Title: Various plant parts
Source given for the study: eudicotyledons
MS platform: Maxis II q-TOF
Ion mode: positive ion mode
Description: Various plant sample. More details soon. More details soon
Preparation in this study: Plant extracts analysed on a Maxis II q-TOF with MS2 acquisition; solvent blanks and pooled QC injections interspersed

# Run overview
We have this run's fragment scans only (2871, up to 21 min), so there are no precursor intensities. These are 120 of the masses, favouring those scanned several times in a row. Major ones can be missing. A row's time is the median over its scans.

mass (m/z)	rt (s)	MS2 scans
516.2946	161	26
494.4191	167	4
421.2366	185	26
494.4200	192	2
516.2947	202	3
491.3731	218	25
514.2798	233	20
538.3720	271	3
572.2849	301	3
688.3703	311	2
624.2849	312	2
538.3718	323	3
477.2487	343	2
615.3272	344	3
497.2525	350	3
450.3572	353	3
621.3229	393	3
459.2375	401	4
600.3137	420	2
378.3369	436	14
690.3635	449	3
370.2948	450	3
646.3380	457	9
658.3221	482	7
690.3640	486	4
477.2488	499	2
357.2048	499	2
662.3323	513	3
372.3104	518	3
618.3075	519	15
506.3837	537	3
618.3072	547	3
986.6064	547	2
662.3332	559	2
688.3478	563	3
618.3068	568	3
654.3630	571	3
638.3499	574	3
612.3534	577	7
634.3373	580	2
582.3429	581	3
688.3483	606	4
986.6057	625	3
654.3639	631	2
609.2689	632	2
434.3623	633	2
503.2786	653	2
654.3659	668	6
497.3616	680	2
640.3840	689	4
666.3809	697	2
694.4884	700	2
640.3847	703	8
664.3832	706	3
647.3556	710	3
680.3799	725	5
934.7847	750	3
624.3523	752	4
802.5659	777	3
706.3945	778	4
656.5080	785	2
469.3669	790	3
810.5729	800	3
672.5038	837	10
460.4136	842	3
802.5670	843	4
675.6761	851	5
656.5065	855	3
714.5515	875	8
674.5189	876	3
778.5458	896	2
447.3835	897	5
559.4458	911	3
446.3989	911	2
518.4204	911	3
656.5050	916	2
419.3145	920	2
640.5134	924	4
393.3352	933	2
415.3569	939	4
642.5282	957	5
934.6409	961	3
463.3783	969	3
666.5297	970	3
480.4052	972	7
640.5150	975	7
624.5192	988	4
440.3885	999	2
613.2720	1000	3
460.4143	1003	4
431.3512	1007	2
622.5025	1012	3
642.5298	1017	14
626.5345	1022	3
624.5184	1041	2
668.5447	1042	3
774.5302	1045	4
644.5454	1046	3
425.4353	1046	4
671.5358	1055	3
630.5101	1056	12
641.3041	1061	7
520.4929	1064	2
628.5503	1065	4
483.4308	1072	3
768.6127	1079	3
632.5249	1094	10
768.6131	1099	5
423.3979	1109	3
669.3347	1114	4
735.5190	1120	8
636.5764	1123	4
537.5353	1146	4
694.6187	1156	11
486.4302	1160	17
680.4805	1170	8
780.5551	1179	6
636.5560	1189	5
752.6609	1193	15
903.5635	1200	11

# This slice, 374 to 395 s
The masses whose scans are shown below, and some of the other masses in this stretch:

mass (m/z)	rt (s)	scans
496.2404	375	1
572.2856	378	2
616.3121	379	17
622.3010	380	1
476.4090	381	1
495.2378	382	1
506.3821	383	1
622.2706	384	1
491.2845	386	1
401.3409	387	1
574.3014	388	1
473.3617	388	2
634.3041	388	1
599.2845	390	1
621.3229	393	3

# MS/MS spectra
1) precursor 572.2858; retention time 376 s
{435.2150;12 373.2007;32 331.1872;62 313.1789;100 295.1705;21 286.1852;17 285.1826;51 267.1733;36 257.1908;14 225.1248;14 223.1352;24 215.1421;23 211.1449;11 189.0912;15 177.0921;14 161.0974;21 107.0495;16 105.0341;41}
Composition C31H42NO9+; not identified further. Estimated probability 0.99.
Peaks: 435.2150 C27H31O5+; 373.2007 C22H29O5+; 331.1872 C20H27O4+; 313.1789 C20H25O3+; 285.1826 C19H25O2+; 267.1733 C19H23O+; 223.1352 C16H17N+•; 215.1421 C15H19O+; 189.0912 C12H13O2+; 107.0495 C7H7O+; 105.0341 C7H5O+

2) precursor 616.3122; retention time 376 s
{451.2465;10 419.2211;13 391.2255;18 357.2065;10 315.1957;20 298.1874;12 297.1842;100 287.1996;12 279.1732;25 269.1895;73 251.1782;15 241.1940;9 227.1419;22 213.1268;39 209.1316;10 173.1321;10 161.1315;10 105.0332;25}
Ion C33H46NO10+, likely [M+NH4]+ of C33H42O10; structure open. Estimated probability 0.99.
Peaks: 451.2465 C28H35O5+; 419.2211 C27H31O4+; 391.2255 C26H31O3+; 357.2065 C22H29O4+; 315.1957 C20H27O3+; 297.1842 C20H25O2+; 287.1996 C19H27O2+; 279.1732 C20H23O+; 269.1895 C19H25O+; 251.1782 C19H23+; 241.1940 C18H25+; 227.1419 C16H19O+; 213.1268 C15H17O+; 209.1316 C16H17+; 173.1321 C13H17+; 161.1315 C12H17+; 105.0332 C7H5O+

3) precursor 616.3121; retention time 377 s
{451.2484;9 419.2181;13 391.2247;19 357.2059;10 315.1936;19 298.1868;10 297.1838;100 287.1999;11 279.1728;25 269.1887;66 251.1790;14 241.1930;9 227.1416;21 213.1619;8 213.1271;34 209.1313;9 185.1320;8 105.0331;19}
Ion C33H46NO10+, likely [M+NH4]+ of C33H42O10; structure open. Estimated probability 0.87.
Peaks: 451.2484 C28H35O5+; 419.2181 C27H31O4+; 391.2247 C26H31O3+; 357.2059 C22H29O4+; 315.1936 C20H27O3+; 297.1838 C20H25O2+; 287.1999 C19H27O2+; 279.1728 C20H23O+; 269.1887 C19H25O+; 251.1790 C19H23+; 241.1930 C18H25+; 227.1416 C16H19O+; 213.1619 C16H21+; 213.1271 C15H17O+; 209.1313 C16H17+; 185.1320 C14H17+; 105.0331 C7H5O+

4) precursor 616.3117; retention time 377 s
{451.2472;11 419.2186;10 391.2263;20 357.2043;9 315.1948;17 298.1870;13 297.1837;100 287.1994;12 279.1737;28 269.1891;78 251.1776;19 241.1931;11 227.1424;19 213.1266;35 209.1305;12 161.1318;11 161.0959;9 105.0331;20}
Ion C33H46NO10+, likely [M+NH4]+ of C33H42O10; structure open. Estimated probability 0.99.
Peaks: 451.2472 C28H35O5+; 419.2186 C27H31O4+; 391.2263 C26H31O3+; 357.2043 C22H29O4+; 315.1948 C20H27O3+; 297.1837 C20H25O2+; 287.1994 C19H27O2+; 279.1737 C20H23O+; 269.1891 C19H25O+; 251.1776 C19H23+; 241.1931 C18H25+; 227.1424 C16H19O+; 213.1266 C15H17O+; 209.1305 C16H17+; 161.1318 C12H17+; 161.0959 C11H13O+; 105.0331 C7H5O+

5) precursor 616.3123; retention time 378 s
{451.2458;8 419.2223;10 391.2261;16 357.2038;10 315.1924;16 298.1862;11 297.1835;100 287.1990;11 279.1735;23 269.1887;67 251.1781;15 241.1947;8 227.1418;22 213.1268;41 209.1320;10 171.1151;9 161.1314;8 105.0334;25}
Ion C33H46NO10+, likely [M+NH4]+ of C33H42O10; structure open. Estimated probability 0.99.
Peaks: 451.2458 C28H35O5+; 391.2261 C26H31O3+; 357.2038 C22H29O4+; 315.1924 C20H27O3+; 297.1835 C20H25O2+; 287.1990 C19H27O2+; 279.1735 C20H23O+; 269.1887 C19H25O+; 251.1781 C19H23+; 241.1947 C18H25+; 227.1418 C16H19O+; 213.1268 C15H17O+; 209.1320 C16H17+; 171.1151 C13H15+; 161.1314 C12H17+; 105.0334 C7H5O+

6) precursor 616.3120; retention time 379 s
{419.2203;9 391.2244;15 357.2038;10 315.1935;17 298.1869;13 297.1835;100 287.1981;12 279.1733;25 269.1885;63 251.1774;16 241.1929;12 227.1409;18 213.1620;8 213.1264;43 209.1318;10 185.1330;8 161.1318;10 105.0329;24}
Ion C33H46NO10+, likely [M+NH4]+ of C33H42O10; structure open. Estimated probability 0.99.
Peaks: 419.2203 C27H31O4+; 391.2244 C26H31O3+; 357.2038 C22H29O4+; 315.1935 C20H27O3+; 297.1835 C20H25O2+; 287.1981 C19H27O2+; 279.1733 C20H23O+; 269.1885 C19H25O+; 251.1774 C19H23+; 241.1929 C18H25+; 227.1409 C16H19O+; 213.1620 C16H21+; 213.1264 C15H17O+; 209.1318 C16H17+; 185.1330 C14H17+; 161.1318 C12H17+; 105.0329 C7H5O+

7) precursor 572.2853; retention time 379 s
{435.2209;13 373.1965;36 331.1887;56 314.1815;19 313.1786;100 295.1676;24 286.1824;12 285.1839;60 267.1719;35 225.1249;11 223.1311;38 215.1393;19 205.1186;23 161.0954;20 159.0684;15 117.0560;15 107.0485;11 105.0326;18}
Ion C31H42NO9+, likely [M+NH4]+ of C31H38O9; structure open. A better scan would help confirm this. Estimated probability 0.91.
Peaks: 435.2209 C23H33NO7+•; 331.1887 C20H27O4+; 313.1786 C20H25O3+; 295.1676 C20H23O2+; 285.1839 C19H25O2+; 267.1719 C19H23O+; 223.1311 C13H19O3+; 161.0954 C11H13O+; 107.0485 C7H7O+; 105.0326 C7H5O+

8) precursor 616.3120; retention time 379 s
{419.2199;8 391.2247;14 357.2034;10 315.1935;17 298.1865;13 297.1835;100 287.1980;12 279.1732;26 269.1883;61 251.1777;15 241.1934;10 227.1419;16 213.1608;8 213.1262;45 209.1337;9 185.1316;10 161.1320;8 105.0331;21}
Ion C33H46NO10+, likely [M+NH4]+ of C33H42O10; structure open. Estimated probability 0.99.
Peaks: 419.2199 C27H31O4+; 391.2247 C26H31O3+; 357.2034 C22H29O4+; 315.1935 C20H27O3+; 297.1835 C20H25O2+; 287.1980 C19H27O2+; 279.1732 C20H23O+; 269.1883 C19H25O+; 251.1777 C19H23+; 241.1934 C18H25+; 227.1419 C16H19O+; 213.1262 C15H17O+; 185.1316 C14H17+; 161.1320 C12H17+; 105.0331 C7H5O+

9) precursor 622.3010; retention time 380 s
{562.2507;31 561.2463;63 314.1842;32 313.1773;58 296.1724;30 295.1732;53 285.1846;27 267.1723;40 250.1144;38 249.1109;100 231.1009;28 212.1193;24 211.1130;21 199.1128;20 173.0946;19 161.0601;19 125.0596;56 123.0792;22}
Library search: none. Formula: undetermined. By mass alone: 125.0596 C7H9O2+.

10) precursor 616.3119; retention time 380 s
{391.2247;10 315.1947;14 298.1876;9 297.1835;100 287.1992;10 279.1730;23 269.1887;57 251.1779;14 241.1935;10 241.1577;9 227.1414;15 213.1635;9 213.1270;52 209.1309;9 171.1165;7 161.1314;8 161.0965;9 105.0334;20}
Ion C33H46NO10+, likely [M+NH4]+ of C33H42O10; structure open. Estimated probability 0.99.
Peaks: 391.2247 C26H31O3+; 315.1947 C20H27O3+; 297.1835 C20H25O2+; 287.1992 C19H27O2+; 279.1730 C20H23O+; 269.1887 C19H25O+; 251.1779 C19H23+; 241.1935 C18H25+; 241.1577 C17H21O+; 227.1414 C16H19O+; 213.1635 C16H21+; 213.1270 C15H17O+; 209.1309 C16H17+; 171.1165 C13H15+; 161.1314 C12H17+; 161.0965 C11H13O+; 105.0334 C7H5O+

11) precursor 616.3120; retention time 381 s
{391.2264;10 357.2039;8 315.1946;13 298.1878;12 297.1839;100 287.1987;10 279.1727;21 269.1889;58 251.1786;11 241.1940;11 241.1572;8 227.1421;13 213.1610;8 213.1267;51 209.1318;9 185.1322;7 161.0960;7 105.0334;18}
Ion C33H46NO10+, likely [M+NH4]+ of C33H42O10; structure open. Estimated probability 0.99.
Peaks: 391.2264 C26H31O3+; 357.2039 C22H29O4+; 315.1946 C20H27O3+; 297.1839 C20H25O2+; 287.1987 C19H27O2+; 279.1727 C20H23O+; 269.1889 C19H25O+; 251.1786 C19H23+; 241.1940 C18H25+; 241.1572 C17H21O+; 227.1421 C16H19O+; 213.1267 C15H17O+; 209.1318 C16H17+; 185.1322 C14H17+; 161.0960 C11H13O+; 105.0334 C7H5O+

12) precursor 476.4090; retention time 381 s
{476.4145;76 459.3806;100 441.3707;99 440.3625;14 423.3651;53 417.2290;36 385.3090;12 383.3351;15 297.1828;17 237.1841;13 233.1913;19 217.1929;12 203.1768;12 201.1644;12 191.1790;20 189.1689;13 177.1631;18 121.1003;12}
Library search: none. Formula: undetermined. Losses from the precursor: NH3 to 459.3806, H2O + NH3 to 441.3707.

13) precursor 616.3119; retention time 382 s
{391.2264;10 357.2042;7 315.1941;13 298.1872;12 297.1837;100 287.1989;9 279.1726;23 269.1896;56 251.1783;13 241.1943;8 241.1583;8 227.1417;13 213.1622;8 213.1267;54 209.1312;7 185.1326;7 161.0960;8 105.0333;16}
Ion C33H46NO10+, likely [M+NH4]+ of C33H42O10; structure open. Estimated probability 0.99.
Peaks: 391.2264 C26H31O3+; 357.2042 C22H29O4+; 315.1941 C20H27O3+; 297.1837 C20H25O2+; 287.1989 C19H27O2+; 279.1726 C20H23O+; 269.1896 C19H25O+; 251.1783 C19H23+; 241.1943 C18H25+; 241.1583 C17H21O+; 227.1417 C16H19O+; 213.1622 C16H21+; 213.1267 C15H17O+; 209.1312 C16H17+; 185.1326 C14H17+; 161.0960 C11H13O+; 105.0333 C7H5O+

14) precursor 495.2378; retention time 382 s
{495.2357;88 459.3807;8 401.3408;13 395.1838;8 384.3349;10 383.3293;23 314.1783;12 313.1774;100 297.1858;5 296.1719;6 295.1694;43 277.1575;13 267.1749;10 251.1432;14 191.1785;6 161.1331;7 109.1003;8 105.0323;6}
Composition C29H35O7+; not identified further. Estimated probability 0.94.
Peaks: 495.2357 precursor; 395.1838 C24H27O5+; 313.1774 C20H25O3+; 297.1858 C20H25O2+; 295.1694 C20H23O2+; 277.1575 C20H21O+; 267.1749 C19H23O+; 251.1432 C18H19O+; 191.1785 C14H23+; 109.1003 C8H13+; 105.0323 C7H5O+

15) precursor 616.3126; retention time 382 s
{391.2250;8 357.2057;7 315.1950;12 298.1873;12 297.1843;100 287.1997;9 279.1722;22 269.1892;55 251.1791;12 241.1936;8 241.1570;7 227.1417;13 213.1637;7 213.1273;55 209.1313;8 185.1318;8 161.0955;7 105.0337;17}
Ion C33H46NO10+, likely [M+NH4]+ of C33H42O10; structure open. Estimated probability 0.99.
Peaks: 391.2250 C26H31O3+; 357.2057 C22H29O4+; 315.1950 C20H27O3+; 297.1843 C20H25O2+; 287.1997 C19H27O2+; 279.1722 C20H23O+; 269.1892 C19H25O+; 251.1791 C19H23+; 241.1936 C18H25+; 241.1570 C17H21O+; 227.1417 C16H19O+; 213.1637 C16H21+; 213.1273 C15H17O+; 209.1313 C16H17+; 185.1318 C14H17+; 161.0955 C11H13O+; 105.0337 C7H5O+

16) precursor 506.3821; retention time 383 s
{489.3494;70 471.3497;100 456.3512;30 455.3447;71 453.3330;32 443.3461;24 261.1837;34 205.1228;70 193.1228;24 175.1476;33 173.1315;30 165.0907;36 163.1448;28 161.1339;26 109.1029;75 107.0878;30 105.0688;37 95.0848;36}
Tentative composition C30H52NO5+.

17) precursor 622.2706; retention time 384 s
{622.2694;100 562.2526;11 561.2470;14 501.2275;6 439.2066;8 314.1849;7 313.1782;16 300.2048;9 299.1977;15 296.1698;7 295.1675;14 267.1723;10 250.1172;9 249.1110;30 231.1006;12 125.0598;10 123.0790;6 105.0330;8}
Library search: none. Formula: undetermined. By mass alone: 125.0598 C7H9O2+.

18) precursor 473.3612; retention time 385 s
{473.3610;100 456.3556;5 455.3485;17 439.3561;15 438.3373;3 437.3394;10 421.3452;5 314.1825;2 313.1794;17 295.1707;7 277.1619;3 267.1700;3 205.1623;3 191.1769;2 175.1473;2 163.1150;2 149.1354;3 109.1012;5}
Composition C30H49O4+; not identified further.

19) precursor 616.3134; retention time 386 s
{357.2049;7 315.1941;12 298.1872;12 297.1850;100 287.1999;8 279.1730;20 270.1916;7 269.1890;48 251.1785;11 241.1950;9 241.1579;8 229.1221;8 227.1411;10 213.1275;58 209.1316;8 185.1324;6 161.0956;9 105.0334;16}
Ion C33H46NO10+, likely [M+NH4]+ of C33H42O10; structure open. Estimated probability 0.99.
Peaks: 357.2049 C22H29O4+; 315.1941 C20H27O3+; 297.1850 C20H25O2+; 287.1999 C19H27O2+; 279.1730 C20H23O+; 269.1890 C19H25O+; 251.1785 C19H23+; 241.1950 C18H25+; 241.1579 C17H21O+; 229.1221 C15H17O2+; 227.1411 C16H19O+; 213.1275 C15H17O+; 209.1316 C16H17+; 185.1324 C14H17+; 161.0956 C11H13O+; 105.0334 C7H5O+

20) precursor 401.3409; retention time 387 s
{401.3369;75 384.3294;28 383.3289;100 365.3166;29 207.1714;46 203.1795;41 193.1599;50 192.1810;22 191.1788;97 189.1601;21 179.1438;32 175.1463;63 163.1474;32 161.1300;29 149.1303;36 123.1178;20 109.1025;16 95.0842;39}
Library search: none. Formula: undetermined. Losses from the precursor: H2O to 383.3289. By mass alone: 163.1474 C12H19+.

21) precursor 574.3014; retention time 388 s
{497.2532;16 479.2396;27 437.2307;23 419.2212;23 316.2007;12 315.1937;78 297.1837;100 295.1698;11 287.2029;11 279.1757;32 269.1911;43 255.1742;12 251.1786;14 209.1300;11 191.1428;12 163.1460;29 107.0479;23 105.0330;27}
Ion C31H44NO9+, likely [M+NH4]+ of C31H40O9; structure open. Estimated probability 0.90.
Peaks: 497.2532 C29H37O7+ (loss of C2H7NO2); 479.2396 C29H35O6+; 437.2307 C27H33O5+; 316.2007 C20H28O3+•; 315.1937 C20H27O3+; 297.1837 C20H25O2+; 295.1698 C20H23O2+; 255.1742 C18H23O+; 251.1786 C19H23+; 191.1428 C13H19O+; 107.0479 C7H7O+; 105.0330 C7H5O+

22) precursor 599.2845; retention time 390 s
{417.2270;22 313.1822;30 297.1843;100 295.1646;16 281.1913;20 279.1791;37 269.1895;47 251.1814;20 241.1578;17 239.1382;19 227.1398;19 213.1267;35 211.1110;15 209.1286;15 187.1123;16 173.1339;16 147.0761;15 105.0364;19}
Composition C33H43O10+; not identified further. Estimated probability 0.98.
Peaks: 417.2270 C24H33O6+; 297.1843 C20H25O2+; 279.1791 C13H27O6+; 269.1895 C19H25O+; 241.1578 C17H21O+; 213.1267 C15H17O+; 211.1110 C15H15O+; 187.1123 C13H15O+
Possible structures for C33H42O10 [M+H]+ (probability): CC(=O)OC1CC(OC(C)=O)C(C)(C)C(O)C=C(C)C(=O)C2(OC(C)=O)CC(C)C(OC(=O)c3ccccc3)C2C=C1C 0.10; not listed 0.90

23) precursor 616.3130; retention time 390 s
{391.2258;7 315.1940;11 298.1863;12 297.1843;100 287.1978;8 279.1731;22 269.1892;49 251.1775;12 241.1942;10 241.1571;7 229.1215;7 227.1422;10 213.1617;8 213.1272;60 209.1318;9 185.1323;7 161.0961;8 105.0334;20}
Ion C33H46NO10+, likely [M+NH4]+ of C33H42O10; structure open. Estimated probability 0.99.
Peaks: 391.2258 C26H31O3+; 315.1940 C20H27O3+; 297.1843 C20H25O2+; 287.1978 C19H27O2+; 279.1731 C20H23O+; 269.1892 C19H25O+; 251.1775 C19H23+; 241.1942 C18H25+; 241.1571 C17H21O+; 229.1215 C15H17O2+; 227.1422 C16H19O+; 213.1617 C16H21+; 213.1272 C15H17O+; 209.1318 C16H17+; 185.1323 C14H17+; 161.0961 C11H13O+; 105.0334 C7H5O+

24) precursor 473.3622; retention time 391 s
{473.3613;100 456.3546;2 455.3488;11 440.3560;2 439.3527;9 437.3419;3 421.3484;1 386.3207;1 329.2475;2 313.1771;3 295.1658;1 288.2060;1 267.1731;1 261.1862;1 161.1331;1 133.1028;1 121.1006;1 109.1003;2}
Ion C30H49O4+, likely [M+H]+ of C30H48O4; structure open.

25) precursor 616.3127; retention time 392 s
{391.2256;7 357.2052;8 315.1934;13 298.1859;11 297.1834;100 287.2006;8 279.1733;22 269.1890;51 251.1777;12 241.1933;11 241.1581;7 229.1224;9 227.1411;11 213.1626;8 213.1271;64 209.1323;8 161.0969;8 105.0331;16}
Ion C33H46NO10+, likely [M+NH4]+ of C33H42O10; structure open. Estimated probability 0.99.
Peaks: 391.2256 C26H31O3+; 357.2052 C22H29O4+; 315.1934 C20H27O3+; 297.1834 C20H25O2+; 287.2006 C19H27O2+; 279.1733 C20H23O+; 269.1890 C19H25O+; 251.1777 C19H23+; 241.1933 C18H25+; 241.1581 C17H21O+; 229.1224 C15H17O2+; 227.1411 C16H19O+; 213.1626 C16H21+; 213.1271 C15H17O+; 209.1323 C16H17+; 105.0331 C7H5O+

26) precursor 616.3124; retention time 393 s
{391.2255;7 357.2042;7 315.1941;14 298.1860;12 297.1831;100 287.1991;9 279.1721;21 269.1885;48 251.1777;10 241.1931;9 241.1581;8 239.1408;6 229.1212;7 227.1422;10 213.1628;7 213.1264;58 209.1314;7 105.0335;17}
Ion C33H46NO10+, likely [M+NH4]+ of C33H42O10; structure open. Estimated probability 0.99.
Peaks: 391.2255 C26H31O3+; 357.2042 C22H29O4+; 315.1941 C20H27O3+; 297.1831 C20H25O2+; 287.1991 C19H27O2+; 279.1721 C20H23O+; 269.1885 C19H25O+; 251.1777 C19H23+; 241.1931 C18H25+; 241.1581 C17H21O+; 239.1408 C17H19O+; 229.1212 C15H17O2+; 227.1422 C16H19O+; 213.1628 C16H21+; 213.1264 C15H17O+; 209.1314 C16H17+; 105.0335 C7H5O+

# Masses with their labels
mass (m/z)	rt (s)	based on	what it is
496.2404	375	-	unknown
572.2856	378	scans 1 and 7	probably C31H38O9 [M+NH4]+
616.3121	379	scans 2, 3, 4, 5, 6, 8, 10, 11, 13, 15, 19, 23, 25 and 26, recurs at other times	probably C33H42O10 [M+NH4]+ (perhaps background, or a peak's tail)
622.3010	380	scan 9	unknown
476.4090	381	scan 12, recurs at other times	unknown (perhaps background, or a peak's tail)
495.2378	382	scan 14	C29H35O7+
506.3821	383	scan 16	tentatively C30H52NO5+
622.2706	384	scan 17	unknown
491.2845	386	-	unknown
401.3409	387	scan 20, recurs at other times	unknown (perhaps background, or a peak's tail)
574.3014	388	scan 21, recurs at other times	probably C31H40O9 [M+NH4]+ (perhaps background, or a peak's tail)
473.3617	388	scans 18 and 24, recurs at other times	probably C30H48O4 [M+H]+ (perhaps background, or a peak's tail)
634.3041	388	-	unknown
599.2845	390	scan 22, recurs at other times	C33H43O10+ (perhaps background, or a peak's tail)
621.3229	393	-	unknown